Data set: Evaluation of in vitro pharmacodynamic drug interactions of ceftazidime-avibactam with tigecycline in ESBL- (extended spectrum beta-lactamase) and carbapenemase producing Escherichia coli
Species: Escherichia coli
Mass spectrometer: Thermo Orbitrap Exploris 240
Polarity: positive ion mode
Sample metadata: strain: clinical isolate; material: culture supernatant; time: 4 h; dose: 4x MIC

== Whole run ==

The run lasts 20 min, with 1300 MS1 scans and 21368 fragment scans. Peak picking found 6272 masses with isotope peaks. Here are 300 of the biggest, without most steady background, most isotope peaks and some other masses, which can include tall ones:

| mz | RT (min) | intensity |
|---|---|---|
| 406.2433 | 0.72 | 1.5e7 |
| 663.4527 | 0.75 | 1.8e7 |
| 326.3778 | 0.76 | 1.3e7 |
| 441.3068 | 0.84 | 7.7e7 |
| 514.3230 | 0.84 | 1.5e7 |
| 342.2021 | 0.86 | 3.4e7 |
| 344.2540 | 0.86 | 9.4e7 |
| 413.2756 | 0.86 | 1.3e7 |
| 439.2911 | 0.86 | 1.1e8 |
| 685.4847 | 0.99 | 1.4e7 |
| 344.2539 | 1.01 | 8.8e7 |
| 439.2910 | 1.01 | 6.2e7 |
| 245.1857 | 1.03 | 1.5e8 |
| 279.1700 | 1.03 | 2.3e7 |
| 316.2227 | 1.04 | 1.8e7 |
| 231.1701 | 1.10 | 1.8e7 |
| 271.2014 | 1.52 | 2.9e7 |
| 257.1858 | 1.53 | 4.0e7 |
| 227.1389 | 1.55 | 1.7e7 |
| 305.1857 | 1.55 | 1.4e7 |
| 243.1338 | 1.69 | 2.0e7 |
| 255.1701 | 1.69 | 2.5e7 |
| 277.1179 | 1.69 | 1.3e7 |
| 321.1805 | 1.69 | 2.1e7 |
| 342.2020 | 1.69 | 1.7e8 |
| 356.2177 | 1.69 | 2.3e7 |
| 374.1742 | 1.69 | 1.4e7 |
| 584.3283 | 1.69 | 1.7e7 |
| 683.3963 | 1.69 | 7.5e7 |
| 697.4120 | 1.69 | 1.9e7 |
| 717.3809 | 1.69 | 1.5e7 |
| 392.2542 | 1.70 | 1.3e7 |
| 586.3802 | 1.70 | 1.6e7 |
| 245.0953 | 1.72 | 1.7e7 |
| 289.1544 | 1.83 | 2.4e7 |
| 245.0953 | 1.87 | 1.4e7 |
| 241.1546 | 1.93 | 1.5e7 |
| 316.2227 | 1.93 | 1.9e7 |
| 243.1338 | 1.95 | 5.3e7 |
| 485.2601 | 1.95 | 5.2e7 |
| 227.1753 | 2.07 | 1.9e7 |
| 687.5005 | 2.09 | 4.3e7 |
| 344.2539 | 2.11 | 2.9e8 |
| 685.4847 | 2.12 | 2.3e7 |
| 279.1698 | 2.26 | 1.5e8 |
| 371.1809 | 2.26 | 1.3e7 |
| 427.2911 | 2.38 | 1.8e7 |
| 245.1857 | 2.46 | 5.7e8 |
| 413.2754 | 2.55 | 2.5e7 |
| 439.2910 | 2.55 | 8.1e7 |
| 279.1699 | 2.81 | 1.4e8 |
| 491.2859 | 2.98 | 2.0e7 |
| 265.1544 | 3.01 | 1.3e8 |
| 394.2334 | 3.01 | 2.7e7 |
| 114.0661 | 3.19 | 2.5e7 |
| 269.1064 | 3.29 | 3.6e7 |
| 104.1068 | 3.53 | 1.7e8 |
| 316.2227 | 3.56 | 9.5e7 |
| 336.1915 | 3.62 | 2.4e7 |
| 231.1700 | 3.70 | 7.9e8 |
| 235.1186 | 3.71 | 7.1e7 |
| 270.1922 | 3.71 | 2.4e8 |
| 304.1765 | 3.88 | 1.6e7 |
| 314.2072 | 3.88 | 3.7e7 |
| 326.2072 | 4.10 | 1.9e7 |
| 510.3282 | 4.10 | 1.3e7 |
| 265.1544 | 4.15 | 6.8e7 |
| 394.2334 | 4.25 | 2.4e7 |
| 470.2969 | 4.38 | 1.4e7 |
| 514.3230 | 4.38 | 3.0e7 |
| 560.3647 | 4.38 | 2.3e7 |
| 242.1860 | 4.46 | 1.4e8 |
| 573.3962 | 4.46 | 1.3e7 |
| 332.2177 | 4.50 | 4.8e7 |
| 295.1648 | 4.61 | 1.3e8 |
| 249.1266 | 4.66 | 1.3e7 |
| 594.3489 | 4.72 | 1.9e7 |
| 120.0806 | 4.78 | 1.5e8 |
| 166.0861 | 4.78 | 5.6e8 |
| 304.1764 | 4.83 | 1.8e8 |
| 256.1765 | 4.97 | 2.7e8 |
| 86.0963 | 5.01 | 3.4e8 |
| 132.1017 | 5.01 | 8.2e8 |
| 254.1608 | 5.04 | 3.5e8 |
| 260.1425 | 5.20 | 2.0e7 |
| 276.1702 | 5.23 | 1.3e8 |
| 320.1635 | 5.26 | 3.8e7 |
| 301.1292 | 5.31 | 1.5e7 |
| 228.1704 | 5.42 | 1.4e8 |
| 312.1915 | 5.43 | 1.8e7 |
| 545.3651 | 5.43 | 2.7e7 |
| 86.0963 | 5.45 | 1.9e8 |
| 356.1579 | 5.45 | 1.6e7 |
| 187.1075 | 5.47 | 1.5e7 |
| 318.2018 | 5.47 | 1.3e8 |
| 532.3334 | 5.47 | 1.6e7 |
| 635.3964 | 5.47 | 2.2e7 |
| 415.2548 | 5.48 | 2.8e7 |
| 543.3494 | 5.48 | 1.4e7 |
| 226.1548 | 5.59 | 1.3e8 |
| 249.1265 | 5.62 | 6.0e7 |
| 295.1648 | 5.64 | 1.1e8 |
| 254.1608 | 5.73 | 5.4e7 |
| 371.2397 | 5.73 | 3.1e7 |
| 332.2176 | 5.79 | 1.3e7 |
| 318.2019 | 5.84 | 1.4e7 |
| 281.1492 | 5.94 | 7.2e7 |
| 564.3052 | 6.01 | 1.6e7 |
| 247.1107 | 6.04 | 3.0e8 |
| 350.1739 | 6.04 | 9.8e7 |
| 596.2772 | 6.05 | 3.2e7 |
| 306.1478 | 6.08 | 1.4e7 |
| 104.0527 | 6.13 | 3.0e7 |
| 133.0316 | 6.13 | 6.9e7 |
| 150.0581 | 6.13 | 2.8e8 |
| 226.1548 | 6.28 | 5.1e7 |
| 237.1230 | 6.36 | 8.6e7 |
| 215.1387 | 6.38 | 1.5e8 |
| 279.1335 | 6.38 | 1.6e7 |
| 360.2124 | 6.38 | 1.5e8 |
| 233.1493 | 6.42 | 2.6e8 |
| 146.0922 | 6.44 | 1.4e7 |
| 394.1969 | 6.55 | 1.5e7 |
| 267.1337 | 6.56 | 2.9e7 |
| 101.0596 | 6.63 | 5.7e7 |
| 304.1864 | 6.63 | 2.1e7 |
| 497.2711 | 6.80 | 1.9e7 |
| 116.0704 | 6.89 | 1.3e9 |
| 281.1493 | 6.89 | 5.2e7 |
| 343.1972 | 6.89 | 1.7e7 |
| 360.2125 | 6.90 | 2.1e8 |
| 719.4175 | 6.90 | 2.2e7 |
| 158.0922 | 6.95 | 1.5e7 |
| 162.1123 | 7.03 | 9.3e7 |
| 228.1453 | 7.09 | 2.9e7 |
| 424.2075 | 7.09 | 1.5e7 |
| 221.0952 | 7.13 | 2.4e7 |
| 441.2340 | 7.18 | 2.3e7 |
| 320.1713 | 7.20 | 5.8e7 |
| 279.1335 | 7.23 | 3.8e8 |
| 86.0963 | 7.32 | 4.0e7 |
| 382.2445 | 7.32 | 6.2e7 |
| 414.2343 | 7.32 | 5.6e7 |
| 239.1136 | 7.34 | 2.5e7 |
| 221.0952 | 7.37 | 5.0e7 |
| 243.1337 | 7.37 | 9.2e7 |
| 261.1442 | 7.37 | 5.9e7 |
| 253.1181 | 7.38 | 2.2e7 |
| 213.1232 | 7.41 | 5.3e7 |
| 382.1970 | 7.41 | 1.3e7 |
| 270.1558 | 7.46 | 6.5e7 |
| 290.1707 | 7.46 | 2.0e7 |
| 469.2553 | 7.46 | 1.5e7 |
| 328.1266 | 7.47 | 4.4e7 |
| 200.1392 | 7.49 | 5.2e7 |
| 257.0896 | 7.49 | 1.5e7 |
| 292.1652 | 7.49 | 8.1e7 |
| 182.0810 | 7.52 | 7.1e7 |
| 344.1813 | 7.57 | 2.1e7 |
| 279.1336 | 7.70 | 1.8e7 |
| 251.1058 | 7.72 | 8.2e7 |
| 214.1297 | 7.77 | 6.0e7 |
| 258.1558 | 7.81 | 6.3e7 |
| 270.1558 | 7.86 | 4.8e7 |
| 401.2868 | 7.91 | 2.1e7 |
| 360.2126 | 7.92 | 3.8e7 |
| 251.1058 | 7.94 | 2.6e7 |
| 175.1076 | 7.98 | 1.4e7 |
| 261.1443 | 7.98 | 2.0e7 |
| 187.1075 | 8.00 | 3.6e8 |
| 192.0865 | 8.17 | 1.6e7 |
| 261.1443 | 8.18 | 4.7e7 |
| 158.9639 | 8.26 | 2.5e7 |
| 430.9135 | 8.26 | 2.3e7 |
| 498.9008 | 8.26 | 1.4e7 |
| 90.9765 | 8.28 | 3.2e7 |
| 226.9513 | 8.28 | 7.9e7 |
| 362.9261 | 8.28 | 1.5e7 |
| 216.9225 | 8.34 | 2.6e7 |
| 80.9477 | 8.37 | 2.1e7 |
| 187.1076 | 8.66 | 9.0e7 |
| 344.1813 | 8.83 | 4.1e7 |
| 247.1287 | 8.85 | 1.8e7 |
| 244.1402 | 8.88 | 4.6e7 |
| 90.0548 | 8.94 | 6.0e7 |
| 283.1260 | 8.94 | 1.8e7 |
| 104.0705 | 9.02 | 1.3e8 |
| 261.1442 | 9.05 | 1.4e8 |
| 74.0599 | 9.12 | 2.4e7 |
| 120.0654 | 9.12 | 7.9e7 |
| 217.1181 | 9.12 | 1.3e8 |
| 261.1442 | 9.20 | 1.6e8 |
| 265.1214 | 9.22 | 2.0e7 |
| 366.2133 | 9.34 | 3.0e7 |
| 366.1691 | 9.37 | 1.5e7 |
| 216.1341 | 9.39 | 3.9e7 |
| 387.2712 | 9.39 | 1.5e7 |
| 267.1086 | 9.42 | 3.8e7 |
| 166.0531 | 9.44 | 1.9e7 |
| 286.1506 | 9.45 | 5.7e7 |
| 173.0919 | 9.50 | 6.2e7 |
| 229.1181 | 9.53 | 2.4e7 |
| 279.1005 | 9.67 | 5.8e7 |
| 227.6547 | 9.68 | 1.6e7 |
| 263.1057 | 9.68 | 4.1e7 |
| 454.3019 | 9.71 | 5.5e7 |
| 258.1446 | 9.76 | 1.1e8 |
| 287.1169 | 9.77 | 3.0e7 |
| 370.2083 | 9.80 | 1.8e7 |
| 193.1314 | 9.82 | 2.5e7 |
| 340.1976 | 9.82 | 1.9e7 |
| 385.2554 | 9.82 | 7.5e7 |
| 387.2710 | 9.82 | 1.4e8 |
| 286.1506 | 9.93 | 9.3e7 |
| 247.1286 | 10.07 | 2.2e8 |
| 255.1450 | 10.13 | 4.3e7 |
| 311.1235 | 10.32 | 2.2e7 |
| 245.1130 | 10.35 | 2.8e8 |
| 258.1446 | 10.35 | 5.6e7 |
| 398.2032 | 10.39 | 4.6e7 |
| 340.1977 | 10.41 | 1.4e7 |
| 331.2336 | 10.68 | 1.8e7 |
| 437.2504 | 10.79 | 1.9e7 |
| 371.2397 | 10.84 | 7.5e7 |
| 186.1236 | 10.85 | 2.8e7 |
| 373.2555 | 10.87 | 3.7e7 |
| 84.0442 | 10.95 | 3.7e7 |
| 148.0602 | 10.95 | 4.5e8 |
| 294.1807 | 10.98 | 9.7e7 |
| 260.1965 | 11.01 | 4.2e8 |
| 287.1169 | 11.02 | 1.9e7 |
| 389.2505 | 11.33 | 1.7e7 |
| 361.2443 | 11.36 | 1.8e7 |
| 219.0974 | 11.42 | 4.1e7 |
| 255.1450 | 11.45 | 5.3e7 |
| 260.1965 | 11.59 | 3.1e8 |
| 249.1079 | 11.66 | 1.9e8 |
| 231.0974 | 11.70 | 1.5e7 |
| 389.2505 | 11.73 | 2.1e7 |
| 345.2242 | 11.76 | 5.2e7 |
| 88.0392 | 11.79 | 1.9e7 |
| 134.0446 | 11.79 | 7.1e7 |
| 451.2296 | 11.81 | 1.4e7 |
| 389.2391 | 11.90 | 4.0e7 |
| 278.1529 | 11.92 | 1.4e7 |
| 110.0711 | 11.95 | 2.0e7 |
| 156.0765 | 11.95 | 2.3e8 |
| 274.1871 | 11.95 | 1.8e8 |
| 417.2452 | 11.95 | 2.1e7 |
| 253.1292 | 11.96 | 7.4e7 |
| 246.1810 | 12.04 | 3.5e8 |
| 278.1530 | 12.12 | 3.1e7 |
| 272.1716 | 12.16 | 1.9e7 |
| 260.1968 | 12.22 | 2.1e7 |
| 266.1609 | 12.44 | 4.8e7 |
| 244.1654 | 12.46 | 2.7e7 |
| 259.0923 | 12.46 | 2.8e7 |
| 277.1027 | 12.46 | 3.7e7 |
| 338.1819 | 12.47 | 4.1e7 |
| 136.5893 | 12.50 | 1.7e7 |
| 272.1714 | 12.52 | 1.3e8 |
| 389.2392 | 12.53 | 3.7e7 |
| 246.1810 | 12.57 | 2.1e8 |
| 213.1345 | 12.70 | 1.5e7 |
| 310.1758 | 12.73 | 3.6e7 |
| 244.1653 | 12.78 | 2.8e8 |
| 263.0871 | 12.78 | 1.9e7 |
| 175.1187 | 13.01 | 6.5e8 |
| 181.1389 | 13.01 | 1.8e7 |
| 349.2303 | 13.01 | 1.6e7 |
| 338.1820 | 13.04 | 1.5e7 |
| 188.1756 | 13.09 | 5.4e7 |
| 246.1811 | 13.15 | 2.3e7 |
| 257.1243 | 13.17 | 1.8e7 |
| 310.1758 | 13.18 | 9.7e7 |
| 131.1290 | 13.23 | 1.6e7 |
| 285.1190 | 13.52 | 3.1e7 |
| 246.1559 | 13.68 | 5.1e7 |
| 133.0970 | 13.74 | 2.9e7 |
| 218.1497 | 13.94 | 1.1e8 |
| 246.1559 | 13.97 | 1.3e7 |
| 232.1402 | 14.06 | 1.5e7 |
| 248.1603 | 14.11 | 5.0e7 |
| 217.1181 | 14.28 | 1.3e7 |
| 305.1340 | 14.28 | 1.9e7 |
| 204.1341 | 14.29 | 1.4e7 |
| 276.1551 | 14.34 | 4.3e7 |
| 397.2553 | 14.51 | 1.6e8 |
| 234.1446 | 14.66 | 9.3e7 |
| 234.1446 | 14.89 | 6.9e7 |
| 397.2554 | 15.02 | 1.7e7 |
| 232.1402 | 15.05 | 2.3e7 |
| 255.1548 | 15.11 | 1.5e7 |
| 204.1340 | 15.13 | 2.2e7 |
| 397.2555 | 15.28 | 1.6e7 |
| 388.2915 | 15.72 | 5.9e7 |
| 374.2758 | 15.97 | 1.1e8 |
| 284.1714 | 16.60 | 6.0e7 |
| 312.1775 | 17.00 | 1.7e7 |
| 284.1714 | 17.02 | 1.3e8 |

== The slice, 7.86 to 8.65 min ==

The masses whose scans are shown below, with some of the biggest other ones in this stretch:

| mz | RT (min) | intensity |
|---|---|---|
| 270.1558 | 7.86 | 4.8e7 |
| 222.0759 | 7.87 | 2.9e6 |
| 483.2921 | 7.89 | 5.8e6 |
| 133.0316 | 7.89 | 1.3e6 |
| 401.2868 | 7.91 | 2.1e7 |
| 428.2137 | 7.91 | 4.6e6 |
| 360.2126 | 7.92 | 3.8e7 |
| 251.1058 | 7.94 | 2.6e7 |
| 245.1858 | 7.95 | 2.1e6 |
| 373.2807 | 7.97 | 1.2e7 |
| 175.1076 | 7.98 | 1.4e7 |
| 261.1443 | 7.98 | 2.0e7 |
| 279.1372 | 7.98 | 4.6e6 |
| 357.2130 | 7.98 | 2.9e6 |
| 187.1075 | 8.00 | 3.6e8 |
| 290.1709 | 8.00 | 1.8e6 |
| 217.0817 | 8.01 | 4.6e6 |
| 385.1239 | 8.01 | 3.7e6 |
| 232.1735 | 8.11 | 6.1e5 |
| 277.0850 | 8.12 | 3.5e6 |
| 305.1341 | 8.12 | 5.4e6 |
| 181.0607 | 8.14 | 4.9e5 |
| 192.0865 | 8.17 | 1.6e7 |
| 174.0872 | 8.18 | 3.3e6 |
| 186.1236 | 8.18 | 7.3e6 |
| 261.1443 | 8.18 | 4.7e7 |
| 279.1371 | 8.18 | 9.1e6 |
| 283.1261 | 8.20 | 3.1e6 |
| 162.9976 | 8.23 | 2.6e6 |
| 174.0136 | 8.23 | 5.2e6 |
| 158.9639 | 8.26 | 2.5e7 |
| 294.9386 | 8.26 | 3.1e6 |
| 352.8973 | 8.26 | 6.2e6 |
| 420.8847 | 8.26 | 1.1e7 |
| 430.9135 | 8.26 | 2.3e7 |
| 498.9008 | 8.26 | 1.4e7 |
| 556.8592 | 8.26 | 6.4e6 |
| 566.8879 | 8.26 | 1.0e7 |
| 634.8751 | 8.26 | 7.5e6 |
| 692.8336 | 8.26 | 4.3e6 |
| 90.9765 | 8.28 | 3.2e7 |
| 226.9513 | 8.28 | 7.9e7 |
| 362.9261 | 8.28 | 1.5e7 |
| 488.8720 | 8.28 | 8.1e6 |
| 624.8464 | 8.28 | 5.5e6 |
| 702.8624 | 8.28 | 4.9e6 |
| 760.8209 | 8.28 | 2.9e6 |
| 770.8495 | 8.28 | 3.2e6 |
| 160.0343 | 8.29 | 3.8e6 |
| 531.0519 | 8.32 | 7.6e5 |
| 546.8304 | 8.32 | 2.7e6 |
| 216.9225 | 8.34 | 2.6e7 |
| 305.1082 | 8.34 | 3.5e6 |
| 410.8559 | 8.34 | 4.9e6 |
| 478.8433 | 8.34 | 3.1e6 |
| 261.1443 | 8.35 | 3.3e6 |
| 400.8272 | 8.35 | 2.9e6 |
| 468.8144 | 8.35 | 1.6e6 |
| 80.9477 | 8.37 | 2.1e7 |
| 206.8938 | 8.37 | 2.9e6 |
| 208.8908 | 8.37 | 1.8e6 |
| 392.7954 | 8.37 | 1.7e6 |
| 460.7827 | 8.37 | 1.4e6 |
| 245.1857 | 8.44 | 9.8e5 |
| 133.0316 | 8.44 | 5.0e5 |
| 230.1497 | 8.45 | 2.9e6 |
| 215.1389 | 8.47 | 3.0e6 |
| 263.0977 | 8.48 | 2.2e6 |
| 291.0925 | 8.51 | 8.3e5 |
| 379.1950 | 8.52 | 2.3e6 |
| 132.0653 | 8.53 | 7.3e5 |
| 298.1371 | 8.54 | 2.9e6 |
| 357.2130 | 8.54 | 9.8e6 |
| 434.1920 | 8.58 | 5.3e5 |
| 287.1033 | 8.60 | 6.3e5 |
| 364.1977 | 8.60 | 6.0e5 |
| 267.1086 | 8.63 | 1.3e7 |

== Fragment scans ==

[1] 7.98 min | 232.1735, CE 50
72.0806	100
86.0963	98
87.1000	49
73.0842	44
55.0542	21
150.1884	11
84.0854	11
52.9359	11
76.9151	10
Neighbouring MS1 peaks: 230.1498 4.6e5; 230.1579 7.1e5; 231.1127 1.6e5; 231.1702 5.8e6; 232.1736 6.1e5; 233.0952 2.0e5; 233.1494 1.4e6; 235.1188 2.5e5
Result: [M+H]+ of C11H22N2O3; a weak lead is ValylIsoleucine, CCC(C)C(NC(=O)C(N)C(C)C)C(=O)O or something close to it. Likely class: Carboxylic acids and derivatives. What was isolated is the M+1 isotope of that ion.

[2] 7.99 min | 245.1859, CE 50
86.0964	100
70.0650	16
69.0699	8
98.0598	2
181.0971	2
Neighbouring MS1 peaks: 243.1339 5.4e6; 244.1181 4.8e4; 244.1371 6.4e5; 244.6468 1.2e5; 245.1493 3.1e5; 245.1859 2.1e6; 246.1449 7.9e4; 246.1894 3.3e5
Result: [M+H]+ of C12H24N2O3; a weak lead is H-Leu-Ile-OH, CCC(C)C(NC(=O)C(N)CC(C)C)C(=O)O or something close to it. Likely class: Carboxylic acids and derivatives.
Assigned peaks:
- 86.0964 C5H12N+
- 70.0650 C4H8N+
- 69.0699 C5H9+

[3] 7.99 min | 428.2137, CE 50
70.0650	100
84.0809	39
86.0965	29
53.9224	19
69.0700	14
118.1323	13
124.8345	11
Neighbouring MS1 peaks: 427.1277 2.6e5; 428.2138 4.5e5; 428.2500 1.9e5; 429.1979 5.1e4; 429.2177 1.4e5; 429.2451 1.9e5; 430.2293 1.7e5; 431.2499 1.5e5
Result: Low-mass fragments fit 86.0965 C5H12N+, 84.0809 C5H10N+, 70.0650 C4H8N+, 69.0700 C5H9+.

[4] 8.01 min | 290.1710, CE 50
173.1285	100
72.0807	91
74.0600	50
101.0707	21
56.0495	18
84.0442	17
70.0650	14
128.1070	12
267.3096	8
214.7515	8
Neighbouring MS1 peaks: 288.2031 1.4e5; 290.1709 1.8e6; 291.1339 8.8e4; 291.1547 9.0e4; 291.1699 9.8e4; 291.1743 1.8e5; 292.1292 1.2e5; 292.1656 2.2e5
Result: [M+H]+ of C12H23N3O5; a weak lead is Thr-Val-Ala, CC(NC(=O)C(NC(=O)C(N)C(C)O)C(C)C)C(=O)O or something close to it.
Assigned peaks:
- 173.1285 C8H17N2O2+
- 128.1070 C7H14NO+
- 101.0707 C4H9N2O+
- 84.0442 C4H6NO+
- 74.0600 C3H8NO+
- 72.0807 C4H10N+
- 70.0650 C4H8N+
- 56.0495 C3H6N+

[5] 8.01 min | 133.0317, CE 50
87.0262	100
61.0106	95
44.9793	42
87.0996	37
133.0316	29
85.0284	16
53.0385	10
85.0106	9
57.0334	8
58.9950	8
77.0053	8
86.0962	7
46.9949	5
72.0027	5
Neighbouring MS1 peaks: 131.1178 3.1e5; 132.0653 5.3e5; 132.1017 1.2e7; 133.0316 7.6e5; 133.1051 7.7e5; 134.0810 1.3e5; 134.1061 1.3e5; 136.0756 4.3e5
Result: Ion C5H9O2S+, likely [M+H]+ of C5H8O2S; structure open. The spectrum may be mixed.
Candidates for C5H8O2S [M+H]+, with the chance of each:
- 3-methylsulfanyloxolan-2-one, CSC1CCOC1=O, p=0.19
- not listed, p=0.81
Assigned peaks:
- 133.0316 C5H9O2S+ (precursor)
- 87.0262 C4H7S+ loss of CH2O2
- 85.0284 C4H5O2+ loss of CH4S
- 85.0106 C4H5S+ loss of CH4O2
- 77.0053 C2H5OS+ loss of C3H4O
- 61.0106 C2H5S+ loss of C3H4O2
- 58.9950 C2H3S+ loss of C3H6O2
- 57.0334 C3H5O+ loss of C2H4OS
- 53.0385 C4H5+ loss of CH4O2S
- 46.9949 CH3S+ loss of C4H6O2
- 44.9793 CHS+ loss of C4H8O2

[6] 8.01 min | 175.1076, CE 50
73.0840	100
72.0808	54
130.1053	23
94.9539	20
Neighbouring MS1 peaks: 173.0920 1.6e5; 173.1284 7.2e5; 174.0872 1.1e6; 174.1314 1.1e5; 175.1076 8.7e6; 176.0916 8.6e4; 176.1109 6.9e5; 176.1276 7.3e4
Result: Ion formula C7H15N2O3+; adduct and structure open. This scan alone may not settle the call. Some main peaks are unassigned, so the spectrum may be mixed.

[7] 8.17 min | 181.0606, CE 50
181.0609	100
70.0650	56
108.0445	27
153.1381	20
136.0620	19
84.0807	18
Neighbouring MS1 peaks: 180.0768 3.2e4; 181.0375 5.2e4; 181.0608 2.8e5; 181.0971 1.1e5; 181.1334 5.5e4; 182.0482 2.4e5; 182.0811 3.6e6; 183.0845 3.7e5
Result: Ion formula C8H9N2O3+; adduct and structure open.

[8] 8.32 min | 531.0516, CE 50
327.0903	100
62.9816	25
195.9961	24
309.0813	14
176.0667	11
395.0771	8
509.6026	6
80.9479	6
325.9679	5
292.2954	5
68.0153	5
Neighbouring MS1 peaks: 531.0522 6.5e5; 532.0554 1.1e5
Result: Tentative formulas, best first: C14H21N4O14P2+ 0.88. If right, neutral C14H20N4O14P2, [M+H]+. If C14H21N4O14P2+: fragment formulas: 395.0771 C13H21N2O8P2+, 325.9679 C4H10NO12P2+, 176.0667 C5H10N3O4+.

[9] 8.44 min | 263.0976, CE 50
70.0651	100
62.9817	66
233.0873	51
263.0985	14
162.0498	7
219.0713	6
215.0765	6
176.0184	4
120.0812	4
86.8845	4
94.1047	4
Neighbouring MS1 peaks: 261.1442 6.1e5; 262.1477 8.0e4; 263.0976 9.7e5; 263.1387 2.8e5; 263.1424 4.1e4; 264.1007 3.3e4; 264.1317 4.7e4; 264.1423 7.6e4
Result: Precursor loses CH2O to 233.0873. Low-mass fragments fit 70.0651 C4H8N+.

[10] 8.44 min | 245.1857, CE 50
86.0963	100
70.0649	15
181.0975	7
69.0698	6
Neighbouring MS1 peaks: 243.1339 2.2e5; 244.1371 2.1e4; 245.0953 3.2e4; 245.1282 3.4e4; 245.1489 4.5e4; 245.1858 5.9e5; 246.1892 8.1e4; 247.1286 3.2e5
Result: [M+H]+ of C12H24N2O3; a weak lead is H-Leu-Ile-OH, CCC(C)C(NC(=O)C(N)CC(C)C)C(=O)O or something close to it. Likely class: Carboxylic acids and derivatives.
Assigned peaks:
- 86.0963 C5H12N+
- 70.0649 C4H8N+
- 69.0698 C5H9+

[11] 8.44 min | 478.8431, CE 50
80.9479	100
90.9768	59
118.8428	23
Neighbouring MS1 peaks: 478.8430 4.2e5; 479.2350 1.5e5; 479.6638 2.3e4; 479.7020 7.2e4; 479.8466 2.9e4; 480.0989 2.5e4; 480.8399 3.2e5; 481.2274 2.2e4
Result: Likely inorganic or metal-containing ion. This scan alone may not settle the call.

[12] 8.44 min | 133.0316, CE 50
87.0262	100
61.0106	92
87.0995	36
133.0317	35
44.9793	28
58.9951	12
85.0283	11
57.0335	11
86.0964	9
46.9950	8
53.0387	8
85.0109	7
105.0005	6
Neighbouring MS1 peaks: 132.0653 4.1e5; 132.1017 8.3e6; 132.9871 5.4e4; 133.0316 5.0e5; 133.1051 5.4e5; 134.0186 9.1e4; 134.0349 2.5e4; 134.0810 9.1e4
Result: Ion C5H9O2S+, likely [M+H]+ of C5H8O2S; structure open. The spectrum may be mixed.
Candidates for C5H8O2S [M+H]+, with the chance of each:
- 3-methylsulfanyloxolan-2-one, CSC1CCOC1=O, p=0.19
- not listed, p=0.81
Assigned peaks:
- 133.0317 C5H9O2S+ (precursor)
- 105.0005 C3H5O2S+ loss of C2H4
- 87.0262 C4H7S+ loss of CH2O2
- 85.0283 C4H5O2+ loss of CH4S
- 85.0109 C4H5S+ loss of CH4O2
- 61.0106 C2H5S+ loss of C3H4O2
- 58.9951 C2H3S+ loss of C3H6O2
- 57.0335 C3H5O+ loss of C2H4OS
- 53.0387 C4H5+ loss of CH4O2S
- 46.9950 CH3S+ loss of C4H6O2
- 44.9793 CHS+ loss of C4H8O2

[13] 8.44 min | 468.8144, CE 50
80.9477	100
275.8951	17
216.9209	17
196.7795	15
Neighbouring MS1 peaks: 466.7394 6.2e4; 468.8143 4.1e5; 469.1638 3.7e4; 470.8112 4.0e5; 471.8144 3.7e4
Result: Likely inorganic or metal-containing ion.

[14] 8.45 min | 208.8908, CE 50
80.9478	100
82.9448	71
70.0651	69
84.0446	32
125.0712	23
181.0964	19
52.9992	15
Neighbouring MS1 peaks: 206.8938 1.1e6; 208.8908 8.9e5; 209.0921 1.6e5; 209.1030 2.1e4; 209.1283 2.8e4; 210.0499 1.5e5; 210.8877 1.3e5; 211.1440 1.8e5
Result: No annotation.

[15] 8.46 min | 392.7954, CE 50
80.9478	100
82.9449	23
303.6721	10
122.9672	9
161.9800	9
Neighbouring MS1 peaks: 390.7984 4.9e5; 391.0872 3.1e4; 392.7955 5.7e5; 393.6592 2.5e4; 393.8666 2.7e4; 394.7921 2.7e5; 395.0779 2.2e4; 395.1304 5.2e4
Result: Likely inorganic or metal-containing ion.

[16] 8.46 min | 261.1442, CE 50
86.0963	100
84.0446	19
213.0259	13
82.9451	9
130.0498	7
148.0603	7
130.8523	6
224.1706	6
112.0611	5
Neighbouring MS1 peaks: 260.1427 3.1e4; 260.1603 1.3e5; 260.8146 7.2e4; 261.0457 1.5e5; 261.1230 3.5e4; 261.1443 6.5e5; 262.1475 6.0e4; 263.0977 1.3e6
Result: Likely Leu-Glu, CC(C)CC(N)C(=O)NC(CCC(=O)O)C(=O)O or a close isomer (C11H20N2O5, [M+H]+). Likely class: Carboxylic acids and derivatives.
Assigned peaks:
- 148.0603 C5H10NO4+
- 130.0498 C5H8NO3+
- 86.0963 C5H12N+
- 84.0446 C4H6NO+

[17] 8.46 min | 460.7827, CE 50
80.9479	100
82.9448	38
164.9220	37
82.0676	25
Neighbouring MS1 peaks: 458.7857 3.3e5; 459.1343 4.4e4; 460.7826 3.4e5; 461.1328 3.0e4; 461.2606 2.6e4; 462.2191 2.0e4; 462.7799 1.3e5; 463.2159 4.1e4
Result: Likely inorganic or metal-containing ion.

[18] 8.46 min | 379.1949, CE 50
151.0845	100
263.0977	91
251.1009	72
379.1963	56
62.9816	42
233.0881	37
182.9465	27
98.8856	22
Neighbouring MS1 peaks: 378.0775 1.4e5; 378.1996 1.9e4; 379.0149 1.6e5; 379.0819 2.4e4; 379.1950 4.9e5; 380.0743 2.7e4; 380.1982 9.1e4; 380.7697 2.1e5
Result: Ion C16H28N4NaO5+, likely [M+Na]+ of C16H28N4O5; structure open. This scan alone may not settle the call.
Candidates for C16H28N4O5 [M+Na]+, with the chance of each:
- PyroGlu-Val-Lys, CC(C)C(NC(=O)C1CCC(=O)N1)C(=O)NC(CCCCN)C(=O)O, p=0.19
- CC(C)C1NC(=O)C(CCC(=O)NC(CCCCN)C(=O)O)NC1=O (in silico), p=0.03
- not listed, p=0.78
Assigned peaks:
- 379.1963 C16H28N4NaO5+ (precursor)
- 251.1009 C10H16N2NaO4+
- 233.0881 C7H13N4O5+
- 151.0845 C6H12N2NaO+

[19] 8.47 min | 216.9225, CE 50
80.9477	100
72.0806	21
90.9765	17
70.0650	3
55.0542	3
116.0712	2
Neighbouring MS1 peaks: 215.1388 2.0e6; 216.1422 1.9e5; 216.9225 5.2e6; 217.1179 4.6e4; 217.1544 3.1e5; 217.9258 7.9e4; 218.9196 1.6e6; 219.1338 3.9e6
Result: Likely salt cluster ion: C2O2ClF3Na3+.

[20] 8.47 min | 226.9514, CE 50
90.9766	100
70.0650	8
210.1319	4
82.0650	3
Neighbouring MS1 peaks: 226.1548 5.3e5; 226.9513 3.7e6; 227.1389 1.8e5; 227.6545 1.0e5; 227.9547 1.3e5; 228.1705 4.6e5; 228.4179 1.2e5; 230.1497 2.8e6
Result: Likely salt cluster ion.

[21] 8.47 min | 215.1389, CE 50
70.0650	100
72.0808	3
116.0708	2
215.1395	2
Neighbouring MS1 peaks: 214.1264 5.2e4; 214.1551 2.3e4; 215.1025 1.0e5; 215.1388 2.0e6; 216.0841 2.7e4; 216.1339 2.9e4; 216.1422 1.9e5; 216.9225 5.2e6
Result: Likely H-Pro-Val-OH, CC(C)C(NC(=O)C1CCCN1)C(=O)O or a close isomer (C10H18N2O3, [M+H]+). Likely class: Carboxylic acids and derivatives.
Assigned peaks:
- 215.1395 C10H19N2O3+ (precursor)
- 70.0650 C4H8N+

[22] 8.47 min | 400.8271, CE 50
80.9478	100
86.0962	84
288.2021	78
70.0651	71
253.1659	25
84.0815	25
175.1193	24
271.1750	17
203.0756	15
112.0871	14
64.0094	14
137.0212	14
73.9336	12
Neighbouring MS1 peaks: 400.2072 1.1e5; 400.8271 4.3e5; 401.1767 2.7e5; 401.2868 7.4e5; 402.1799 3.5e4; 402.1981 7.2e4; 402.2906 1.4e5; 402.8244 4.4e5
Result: Likely inorganic or metal-containing ion. This scan alone may not settle the call. The spectrum may be mixed.

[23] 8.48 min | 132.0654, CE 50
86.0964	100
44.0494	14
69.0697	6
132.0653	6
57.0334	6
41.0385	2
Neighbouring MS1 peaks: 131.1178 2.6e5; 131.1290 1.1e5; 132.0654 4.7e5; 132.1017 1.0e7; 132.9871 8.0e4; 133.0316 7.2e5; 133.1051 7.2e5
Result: Ion formula C5H10NO3+; adduct and structure open. Some main peaks are unassigned, so the spectrum may be mixed. The spectrum may be mixed.

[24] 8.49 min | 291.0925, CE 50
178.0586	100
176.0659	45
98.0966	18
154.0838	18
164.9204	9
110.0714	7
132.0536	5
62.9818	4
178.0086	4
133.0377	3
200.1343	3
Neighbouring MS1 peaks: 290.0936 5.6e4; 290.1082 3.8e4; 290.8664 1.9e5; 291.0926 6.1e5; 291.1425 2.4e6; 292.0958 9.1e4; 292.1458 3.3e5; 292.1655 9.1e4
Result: Low-mass fragments fit 110.0714 C5H8N3+, 98.0966 C6H12N+. The spectrum may be mixed.

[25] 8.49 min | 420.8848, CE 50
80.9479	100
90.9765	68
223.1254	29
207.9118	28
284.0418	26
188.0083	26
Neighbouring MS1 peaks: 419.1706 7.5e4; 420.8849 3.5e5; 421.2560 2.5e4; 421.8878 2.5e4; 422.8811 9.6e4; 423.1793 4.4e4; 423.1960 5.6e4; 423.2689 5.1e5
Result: Likely inorganic or metal-containing ion.

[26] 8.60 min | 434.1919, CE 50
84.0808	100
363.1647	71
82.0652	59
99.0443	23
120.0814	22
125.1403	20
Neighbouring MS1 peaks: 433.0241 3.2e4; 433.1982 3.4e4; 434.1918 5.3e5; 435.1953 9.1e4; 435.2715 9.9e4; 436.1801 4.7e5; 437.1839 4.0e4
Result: Low-mass fragments fit 99.0443 C5H7O2+, 84.0808 C5H10N+, 82.0652 C5H8N+.

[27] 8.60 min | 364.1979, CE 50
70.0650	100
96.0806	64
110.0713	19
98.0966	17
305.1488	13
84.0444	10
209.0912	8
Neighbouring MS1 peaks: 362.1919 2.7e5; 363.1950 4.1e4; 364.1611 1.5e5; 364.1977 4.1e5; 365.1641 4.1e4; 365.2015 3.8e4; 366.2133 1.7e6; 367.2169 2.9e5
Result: Tentative formulas, best first: C17H26N5O4+ 0.67. If right, neutral C17H25N5O4, [M+H]+. If C17H26N5O4+: fragments: 305.1488 C16H21N2O4+, 209.0912 C10H13N2O3+, 110.0713 C5H8N3+, 98.0966 C6H12N+, 96.0806 C6H10N+, 84.0444 C4H6NO+, 70.0650 C4H8N+.

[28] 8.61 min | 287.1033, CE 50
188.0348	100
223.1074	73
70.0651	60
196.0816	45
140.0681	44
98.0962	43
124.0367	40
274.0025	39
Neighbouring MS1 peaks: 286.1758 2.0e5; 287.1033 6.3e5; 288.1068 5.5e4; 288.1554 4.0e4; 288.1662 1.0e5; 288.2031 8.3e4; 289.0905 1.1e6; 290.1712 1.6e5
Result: Ion C10H20N2NaO4S+, likely [M+Na]+ of C10H20N2O4S; structure open. Likely class: Carboxylic acids and derivatives.
Candidates for C10H20N2O4S [M+Na]+, with the chance of each:
- CC(C)C(N)C(=O)NC(CC[S+](C)[O-])C(=O)O, p=0.27
- CC(C)C(NC(=O)C(N)CCS(C)=O)C(=O)O (in silico), p=0.07
- not listed, p=0.66
Assigned peaks:
- 188.0348 C5H11NNaO3S+ loss of C5H9NO
- 140.0681 C5H11NNaO2+
- 124.0367 C4H7NNaO2+
- 98.0962 C6H12N+
- 70.0651 C4H8N+

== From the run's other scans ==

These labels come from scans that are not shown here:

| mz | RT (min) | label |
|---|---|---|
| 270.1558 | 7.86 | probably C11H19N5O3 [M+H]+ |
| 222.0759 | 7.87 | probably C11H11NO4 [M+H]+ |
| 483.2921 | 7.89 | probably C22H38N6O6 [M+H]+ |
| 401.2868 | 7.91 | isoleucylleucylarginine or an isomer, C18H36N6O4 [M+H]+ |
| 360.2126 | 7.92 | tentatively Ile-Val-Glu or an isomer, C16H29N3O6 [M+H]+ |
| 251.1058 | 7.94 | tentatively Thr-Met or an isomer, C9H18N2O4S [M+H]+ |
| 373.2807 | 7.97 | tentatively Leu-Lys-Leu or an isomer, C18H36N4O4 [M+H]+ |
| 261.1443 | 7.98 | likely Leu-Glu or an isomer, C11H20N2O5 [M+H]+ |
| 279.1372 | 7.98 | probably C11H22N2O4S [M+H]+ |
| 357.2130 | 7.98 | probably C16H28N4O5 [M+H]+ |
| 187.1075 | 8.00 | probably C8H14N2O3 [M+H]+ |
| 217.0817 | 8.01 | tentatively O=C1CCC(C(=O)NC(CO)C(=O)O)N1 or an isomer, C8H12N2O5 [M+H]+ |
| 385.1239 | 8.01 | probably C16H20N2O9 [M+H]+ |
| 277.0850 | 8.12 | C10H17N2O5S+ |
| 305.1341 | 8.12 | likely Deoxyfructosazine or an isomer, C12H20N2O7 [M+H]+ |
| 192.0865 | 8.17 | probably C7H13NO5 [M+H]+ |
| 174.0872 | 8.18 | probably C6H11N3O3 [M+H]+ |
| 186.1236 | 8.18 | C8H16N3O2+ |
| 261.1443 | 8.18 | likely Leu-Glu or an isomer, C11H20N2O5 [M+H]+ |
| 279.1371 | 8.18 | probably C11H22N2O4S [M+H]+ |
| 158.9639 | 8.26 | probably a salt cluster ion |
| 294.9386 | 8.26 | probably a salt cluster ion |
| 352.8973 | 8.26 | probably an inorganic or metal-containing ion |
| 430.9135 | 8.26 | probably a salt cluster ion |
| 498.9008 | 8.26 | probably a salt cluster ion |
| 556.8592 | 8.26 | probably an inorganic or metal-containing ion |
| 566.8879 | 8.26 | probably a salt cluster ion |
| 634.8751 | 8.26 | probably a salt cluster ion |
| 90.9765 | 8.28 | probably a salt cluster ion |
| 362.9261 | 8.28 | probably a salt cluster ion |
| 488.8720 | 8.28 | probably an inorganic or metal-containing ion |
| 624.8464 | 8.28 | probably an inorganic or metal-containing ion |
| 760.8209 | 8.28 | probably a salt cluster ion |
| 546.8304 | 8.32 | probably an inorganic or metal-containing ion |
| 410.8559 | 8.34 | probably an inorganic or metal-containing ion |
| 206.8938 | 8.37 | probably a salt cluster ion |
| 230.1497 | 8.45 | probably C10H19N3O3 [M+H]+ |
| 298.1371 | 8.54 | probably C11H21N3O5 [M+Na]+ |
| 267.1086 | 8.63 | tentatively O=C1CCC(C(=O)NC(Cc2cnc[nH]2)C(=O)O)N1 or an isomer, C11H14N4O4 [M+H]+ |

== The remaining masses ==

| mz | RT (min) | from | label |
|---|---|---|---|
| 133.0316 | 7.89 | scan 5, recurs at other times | probably C5H8O2S [M+H]+ (the spectrum may be mixed) (perhaps background, or a peak's tail) |
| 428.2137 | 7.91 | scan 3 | unassigned |
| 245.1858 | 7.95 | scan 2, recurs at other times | tentatively H-Leu-Ile-OH or an isomer, C12H24N2O3 [M+H]+ (perhaps background, or a peak's tail) |
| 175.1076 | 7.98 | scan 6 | probably C7H15N2O3+ (the spectrum may be mixed) |
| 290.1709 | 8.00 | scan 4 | tentatively Thr-Val-Ala or an isomer, C12H23N3O5 [M+H]+ |
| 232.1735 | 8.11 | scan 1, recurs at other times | perhaps an isotope peak of C11H23N2O3+ (perhaps background, or a peak's tail) |
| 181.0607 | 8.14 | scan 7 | probably C8H9N2O3+ |
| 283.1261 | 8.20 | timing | probably [M+Na]+ of the molecule that gives 261.1443 (likely Leu-Glu or an isomer) |
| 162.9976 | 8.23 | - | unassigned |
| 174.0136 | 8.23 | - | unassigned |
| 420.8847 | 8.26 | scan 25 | probably an inorganic or metal-containing ion |
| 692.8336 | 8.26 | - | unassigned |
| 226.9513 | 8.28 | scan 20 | probably a salt cluster ion |
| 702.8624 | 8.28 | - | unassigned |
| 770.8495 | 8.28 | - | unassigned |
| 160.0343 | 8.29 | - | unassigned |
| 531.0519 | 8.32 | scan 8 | unassigned |
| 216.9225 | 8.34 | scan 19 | probably a salt cluster ion |
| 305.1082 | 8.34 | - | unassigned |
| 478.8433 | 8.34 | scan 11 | probably an inorganic or metal-containing ion |
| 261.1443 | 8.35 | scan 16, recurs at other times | likely Leu-Glu or an isomer, C11H20N2O5 [M+H]+ (perhaps background, or a peak's tail) |
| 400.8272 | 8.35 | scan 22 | probably an inorganic or metal-containing ion |
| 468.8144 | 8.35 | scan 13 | probably an inorganic or metal-containing ion |
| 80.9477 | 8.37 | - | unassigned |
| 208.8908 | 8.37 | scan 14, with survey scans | probably an isotope peak of 206.8938 |
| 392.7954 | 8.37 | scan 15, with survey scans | probably an isotope peak of 390.7984 |
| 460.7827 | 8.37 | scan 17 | probably an inorganic or metal-containing ion |
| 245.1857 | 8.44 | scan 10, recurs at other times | tentatively H-Leu-Ile-OH or an isomer, C12H24N2O3 [M+H]+ (perhaps background, or a peak's tail) |
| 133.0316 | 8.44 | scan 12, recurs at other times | probably C5H8O2S [M+H]+ (the spectrum may be mixed) (perhaps background, or a peak's tail) |
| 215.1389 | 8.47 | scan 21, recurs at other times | likely H-Pro-Val-OH or an isomer, C10H18N2O3 [M+H]+ (perhaps background, or a peak's tail) |
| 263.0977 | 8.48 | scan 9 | unassigned |
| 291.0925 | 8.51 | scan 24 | unassigned |
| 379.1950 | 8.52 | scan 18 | probably C16H28N4O5 [M+Na]+ |
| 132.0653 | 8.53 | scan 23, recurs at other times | probably C5H10NO3+ (the spectrum may be mixed) (perhaps background, or a peak's tail) |
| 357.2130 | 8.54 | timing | probably [M+H]+ of the molecule that gives 379.1950 (C16H28N4O5) |
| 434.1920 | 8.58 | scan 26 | unassigned |
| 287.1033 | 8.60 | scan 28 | probably C10H20N2O4S [M+Na]+ |
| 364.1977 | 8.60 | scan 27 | unassigned |

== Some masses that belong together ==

- At 8.18 min, 2 masses probably come from one molecule, likely Leu-Glu or an isomer (C11H20N2O5): 261.1443 [M+H]+ and 283.1261 [M+Na]+.
- At 8.52 min, 2 masses probably come from one molecule, C16H28N4O5: 379.1950 [M+Na]+ and 357.2130 [M+H]+.